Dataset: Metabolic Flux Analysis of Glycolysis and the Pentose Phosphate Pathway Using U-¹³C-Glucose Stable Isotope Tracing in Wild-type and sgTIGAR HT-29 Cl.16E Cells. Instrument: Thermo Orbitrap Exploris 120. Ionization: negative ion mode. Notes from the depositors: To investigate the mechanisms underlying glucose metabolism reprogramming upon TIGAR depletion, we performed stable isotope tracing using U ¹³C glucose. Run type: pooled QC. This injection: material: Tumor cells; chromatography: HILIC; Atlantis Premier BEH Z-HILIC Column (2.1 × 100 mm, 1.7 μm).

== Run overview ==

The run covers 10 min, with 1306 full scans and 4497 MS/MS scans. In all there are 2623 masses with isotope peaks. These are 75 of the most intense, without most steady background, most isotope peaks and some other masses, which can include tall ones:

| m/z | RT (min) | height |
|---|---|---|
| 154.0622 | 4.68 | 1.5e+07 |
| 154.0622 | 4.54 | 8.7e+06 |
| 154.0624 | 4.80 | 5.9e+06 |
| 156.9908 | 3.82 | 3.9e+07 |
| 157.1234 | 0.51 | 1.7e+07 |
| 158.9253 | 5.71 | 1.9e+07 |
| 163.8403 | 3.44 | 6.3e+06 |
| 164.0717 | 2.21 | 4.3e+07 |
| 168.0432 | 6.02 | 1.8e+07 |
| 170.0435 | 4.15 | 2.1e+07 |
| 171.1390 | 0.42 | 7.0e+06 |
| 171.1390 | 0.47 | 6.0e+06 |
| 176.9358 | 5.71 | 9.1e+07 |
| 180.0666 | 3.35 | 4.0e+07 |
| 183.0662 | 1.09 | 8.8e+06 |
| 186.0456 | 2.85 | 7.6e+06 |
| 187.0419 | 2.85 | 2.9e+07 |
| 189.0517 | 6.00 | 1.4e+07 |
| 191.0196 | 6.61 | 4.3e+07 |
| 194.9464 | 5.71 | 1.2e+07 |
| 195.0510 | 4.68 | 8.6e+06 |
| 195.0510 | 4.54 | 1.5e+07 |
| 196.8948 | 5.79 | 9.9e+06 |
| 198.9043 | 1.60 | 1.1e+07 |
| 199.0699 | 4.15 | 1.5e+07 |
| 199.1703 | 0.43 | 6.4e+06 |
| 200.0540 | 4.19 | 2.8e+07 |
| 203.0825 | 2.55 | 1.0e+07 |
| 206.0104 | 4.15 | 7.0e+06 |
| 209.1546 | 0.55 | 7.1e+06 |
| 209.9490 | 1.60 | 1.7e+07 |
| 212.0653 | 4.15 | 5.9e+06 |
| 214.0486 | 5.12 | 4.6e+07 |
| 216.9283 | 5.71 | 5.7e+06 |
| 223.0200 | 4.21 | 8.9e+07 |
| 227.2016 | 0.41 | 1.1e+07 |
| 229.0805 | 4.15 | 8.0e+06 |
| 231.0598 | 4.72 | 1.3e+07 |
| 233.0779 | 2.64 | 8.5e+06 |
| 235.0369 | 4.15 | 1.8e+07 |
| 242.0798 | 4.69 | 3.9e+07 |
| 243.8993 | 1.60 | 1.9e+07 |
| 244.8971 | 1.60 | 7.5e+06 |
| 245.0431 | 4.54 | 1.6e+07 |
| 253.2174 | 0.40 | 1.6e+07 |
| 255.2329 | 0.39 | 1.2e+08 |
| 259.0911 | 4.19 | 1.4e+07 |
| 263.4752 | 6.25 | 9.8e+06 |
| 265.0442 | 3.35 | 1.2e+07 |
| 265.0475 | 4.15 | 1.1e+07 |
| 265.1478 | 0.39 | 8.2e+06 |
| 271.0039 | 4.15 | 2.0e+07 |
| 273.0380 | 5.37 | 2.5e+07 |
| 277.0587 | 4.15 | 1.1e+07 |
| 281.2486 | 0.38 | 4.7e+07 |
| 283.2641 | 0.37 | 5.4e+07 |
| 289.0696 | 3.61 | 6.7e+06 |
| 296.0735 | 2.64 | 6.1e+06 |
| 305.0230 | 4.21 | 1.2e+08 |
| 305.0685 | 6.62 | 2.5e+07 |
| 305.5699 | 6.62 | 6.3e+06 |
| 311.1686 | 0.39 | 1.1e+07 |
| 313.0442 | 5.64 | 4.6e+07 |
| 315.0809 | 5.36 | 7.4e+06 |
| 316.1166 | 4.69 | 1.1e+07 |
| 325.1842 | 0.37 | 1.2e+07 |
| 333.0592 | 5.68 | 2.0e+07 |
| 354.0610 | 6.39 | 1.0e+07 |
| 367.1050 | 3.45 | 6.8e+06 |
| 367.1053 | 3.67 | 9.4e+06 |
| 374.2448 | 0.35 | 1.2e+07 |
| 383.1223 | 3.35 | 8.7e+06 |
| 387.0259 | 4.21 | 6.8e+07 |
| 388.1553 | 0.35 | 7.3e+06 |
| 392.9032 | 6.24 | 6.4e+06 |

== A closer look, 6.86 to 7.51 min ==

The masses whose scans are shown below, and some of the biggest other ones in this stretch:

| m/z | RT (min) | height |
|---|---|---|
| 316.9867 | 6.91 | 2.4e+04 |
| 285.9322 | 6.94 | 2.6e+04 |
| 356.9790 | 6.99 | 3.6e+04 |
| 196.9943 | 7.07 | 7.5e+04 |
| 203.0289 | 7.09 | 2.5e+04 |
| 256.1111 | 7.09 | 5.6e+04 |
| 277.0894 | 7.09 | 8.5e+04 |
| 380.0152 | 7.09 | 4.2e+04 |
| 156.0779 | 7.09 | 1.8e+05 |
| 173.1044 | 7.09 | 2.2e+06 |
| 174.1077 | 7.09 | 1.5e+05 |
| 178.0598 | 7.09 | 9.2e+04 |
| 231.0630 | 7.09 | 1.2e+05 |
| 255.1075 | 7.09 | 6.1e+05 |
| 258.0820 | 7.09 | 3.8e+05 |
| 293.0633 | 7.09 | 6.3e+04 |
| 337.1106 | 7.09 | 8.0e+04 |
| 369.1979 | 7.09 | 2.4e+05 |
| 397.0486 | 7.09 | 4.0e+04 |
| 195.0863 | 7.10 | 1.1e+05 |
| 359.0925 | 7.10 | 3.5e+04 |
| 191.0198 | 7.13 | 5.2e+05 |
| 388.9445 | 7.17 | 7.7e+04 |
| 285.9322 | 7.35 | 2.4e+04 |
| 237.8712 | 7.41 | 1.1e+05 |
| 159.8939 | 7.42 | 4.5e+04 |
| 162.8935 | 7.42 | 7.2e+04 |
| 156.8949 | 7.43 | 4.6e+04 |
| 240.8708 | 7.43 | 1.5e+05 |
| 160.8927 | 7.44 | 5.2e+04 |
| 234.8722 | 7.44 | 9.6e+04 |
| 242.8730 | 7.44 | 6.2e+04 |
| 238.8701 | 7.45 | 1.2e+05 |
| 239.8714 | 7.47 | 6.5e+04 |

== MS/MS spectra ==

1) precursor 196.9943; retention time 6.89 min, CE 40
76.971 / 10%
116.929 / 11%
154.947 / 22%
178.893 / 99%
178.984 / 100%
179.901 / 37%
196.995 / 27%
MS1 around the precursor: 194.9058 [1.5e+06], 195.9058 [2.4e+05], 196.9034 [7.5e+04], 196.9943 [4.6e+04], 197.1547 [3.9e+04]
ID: Reads as inorganic or metal-containing ion. (p = 0.80) The spectrum may be mixed.

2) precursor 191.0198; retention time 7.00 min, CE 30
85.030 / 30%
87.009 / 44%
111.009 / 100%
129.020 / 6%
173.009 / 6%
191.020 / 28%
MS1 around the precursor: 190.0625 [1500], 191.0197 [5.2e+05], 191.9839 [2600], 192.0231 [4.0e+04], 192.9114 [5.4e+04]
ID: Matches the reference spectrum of Citric acid. Formula C6H8O7, ion [M-H]-, structure O=C(O)CC(O)(CC(=O)O)C(=O)O. (Organic acids and derivatives > Carboxylic acids and derivatives)

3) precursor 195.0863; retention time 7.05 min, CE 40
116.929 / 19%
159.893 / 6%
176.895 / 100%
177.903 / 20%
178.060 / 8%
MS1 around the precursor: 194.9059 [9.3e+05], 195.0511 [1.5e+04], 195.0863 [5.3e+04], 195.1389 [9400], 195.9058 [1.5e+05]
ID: The ion is C6H12N4NaO2-. This ion alone may not settle the call. The spectrum may be mixed.

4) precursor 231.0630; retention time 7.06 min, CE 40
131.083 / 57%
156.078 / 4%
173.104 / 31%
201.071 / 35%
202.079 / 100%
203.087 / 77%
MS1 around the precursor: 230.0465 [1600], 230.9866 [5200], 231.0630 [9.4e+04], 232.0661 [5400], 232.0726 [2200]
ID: Not annotated.

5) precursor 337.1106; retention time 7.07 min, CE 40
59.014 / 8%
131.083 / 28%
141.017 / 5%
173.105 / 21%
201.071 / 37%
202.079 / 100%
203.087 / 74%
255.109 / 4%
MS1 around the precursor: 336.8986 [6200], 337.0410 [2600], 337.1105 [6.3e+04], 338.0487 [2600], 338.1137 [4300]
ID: Low-mass fragments fit 131.083 C5H11N2O2-, 59.014 C2H3O2-. Ranked ion formulas (unconfirmed): C19H18N2O2P-, score 0.16.

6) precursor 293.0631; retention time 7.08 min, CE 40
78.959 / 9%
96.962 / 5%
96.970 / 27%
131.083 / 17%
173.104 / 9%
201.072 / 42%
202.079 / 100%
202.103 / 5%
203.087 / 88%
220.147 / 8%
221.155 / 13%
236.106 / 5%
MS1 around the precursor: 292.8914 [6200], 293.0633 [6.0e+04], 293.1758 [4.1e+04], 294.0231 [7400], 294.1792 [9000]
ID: Low-mass fragments fit 131.083 C5H11N2O2-.

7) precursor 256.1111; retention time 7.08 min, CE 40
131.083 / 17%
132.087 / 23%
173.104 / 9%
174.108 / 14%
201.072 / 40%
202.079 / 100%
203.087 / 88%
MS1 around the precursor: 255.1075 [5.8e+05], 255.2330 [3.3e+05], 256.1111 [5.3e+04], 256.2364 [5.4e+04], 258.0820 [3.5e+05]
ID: Low-mass fragments fit 131.083 C5H11N2O2-. The spectrum may be mixed.

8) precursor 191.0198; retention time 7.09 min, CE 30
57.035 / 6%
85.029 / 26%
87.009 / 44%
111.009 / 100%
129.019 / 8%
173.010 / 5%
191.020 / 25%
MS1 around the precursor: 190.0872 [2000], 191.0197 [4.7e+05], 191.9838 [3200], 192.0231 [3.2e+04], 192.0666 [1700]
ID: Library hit: Citric acid; C6H8O7; [M-H]-; O=C(O)CC(O)(CC(=O)O)C(=O)O. Compound class: Organic acids and derivatives / Carboxylic acids and derivatives.

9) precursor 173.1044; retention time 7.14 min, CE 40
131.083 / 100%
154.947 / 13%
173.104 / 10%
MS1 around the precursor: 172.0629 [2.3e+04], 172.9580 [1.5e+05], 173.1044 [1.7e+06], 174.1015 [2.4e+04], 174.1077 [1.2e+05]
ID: Arginine, NC(N)=NCCCC(N)C(=O)O; C6H14N4O2, [M-H]-. No standard was run. (p = 0.92). Class: Carboxylic acids and derivatives.
Structure candidates for C6H14N4O2 [M-H]-, most likely first: Arginine, NC(N)=NCCCC(N)C(=O)O 0.92; not listed 0.08

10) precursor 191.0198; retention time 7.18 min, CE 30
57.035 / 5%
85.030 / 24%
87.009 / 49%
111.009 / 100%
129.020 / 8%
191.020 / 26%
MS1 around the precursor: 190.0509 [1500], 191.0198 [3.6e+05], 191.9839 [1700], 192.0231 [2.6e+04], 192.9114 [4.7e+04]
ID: Citric acid, C6H8O7, [M-H]-, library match (level 2). SMILES O=C(O)CC(O)(CC(=O)O)C(=O)O. Compound class: Carboxylic acids and derivatives.

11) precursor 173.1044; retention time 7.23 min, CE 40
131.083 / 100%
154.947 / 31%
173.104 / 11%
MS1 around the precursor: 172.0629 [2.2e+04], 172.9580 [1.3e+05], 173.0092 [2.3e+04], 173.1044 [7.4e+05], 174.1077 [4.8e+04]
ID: Arginine, NC(N)=NCCCC(N)C(=O)O; C6H14N4O2, [M-H]-. No standard was run. (p = 0.90). Class: Carboxylic acids and derivatives.
Structure candidates for C6H14N4O2 [M-H]-, most likely first: Arginine, NC(N)=NCCCC(N)C(=O)O 0.90; not listed 0.10

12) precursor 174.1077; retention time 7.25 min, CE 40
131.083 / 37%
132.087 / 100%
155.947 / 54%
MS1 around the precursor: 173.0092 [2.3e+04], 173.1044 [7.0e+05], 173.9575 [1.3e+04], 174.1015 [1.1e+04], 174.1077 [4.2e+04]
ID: The ion is C6H13N4O2-. The selected precursor is its M+1 isotope peak.

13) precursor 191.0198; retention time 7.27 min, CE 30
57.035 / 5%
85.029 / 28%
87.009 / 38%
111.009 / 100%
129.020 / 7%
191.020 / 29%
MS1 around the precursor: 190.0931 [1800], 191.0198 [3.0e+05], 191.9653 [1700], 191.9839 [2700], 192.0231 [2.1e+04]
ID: Neutral formula C6H8O7 ([M-H]-); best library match Citric acid, SMILES O=C(O)CC(O)(CC(=O)O)C(=O)O. (Carboxylic acids and derivatives)

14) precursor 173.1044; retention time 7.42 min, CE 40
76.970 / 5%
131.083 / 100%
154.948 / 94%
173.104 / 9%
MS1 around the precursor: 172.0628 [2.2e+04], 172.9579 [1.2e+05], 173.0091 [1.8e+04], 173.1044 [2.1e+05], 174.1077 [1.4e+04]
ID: [M-H]- of C6H14N4O2, probably Arginine, NC(N)=NCCCC(N)C(=O)O. (p = 0.79). Class: Carboxylic acids and derivatives.
Structure candidates for C6H14N4O2 [M-H]-, most likely first: Arginine, NC(N)=NCCCC(N)C(=O)O 0.79; not listed 0.21

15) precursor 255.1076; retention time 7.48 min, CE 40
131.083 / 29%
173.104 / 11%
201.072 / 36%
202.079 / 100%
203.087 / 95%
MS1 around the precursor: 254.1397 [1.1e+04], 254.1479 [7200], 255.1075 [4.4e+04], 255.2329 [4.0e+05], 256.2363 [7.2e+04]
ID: This mass peaks at the same time as that of scan 9, and together they fit one molecule, C6H14N4O2, as [M-H]- there and [M-H+CH3COONa]- here. From this scan alone: Low-mass fragments fit 173.104 C6H13N4O2-, 131.083 C5H11N2O2-. The spectrum may be mixed.

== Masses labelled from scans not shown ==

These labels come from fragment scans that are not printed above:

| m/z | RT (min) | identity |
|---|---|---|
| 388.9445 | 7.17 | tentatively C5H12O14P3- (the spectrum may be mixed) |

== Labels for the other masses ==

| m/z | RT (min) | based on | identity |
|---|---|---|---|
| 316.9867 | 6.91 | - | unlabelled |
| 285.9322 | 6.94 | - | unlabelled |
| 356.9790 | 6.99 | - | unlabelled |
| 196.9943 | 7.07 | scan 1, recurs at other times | probably an inorganic or metal-containing ion (perhaps background, or a peak's tail) |
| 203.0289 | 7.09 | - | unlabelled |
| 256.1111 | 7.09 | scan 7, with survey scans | probably an isotope peak of 255.1075 |
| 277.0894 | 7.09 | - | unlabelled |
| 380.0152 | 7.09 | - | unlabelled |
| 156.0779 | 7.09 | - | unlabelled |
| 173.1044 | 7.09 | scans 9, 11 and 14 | Arginine, C6H14N4O2 [M-H]- |
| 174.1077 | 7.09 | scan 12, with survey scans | probably an isotope peak of 173.1044 |
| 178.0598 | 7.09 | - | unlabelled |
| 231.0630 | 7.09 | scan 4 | unlabelled |
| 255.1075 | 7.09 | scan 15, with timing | probably [M-H+CH3COONa]- of the molecule that gives 173.1044 (Arginine) |
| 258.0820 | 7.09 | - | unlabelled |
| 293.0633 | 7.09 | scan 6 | unlabelled |
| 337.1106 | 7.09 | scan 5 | unlabelled |
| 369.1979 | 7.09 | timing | probably [2M+Na-2H]- of the molecule that gives 173.1044 (Arginine) |
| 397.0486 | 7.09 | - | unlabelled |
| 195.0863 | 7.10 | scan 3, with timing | probably [M+Na-2H]- of the molecule that gives 173.1044 (Arginine) |
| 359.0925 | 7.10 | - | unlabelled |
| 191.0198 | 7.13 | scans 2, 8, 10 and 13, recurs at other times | putatively Citric acid, C6H8O7 [M-H]- (perhaps background, or a peak's tail) |
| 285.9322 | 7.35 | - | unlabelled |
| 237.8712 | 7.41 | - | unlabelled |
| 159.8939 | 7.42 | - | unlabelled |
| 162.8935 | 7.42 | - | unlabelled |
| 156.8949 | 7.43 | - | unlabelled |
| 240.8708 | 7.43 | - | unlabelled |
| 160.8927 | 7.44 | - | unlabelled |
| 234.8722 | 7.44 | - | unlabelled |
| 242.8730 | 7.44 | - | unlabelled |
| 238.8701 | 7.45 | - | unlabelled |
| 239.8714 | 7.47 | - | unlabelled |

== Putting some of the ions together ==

- At 7.09 min, 4 masses probably come from one molecule, Arginine (C6H14N4O2): 173.1044 [M-H]-, 195.0863 [M+Na-2H]-, 255.1075 [M-H+CH3COONa]- and 369.1979 [2M+Na-2H]-.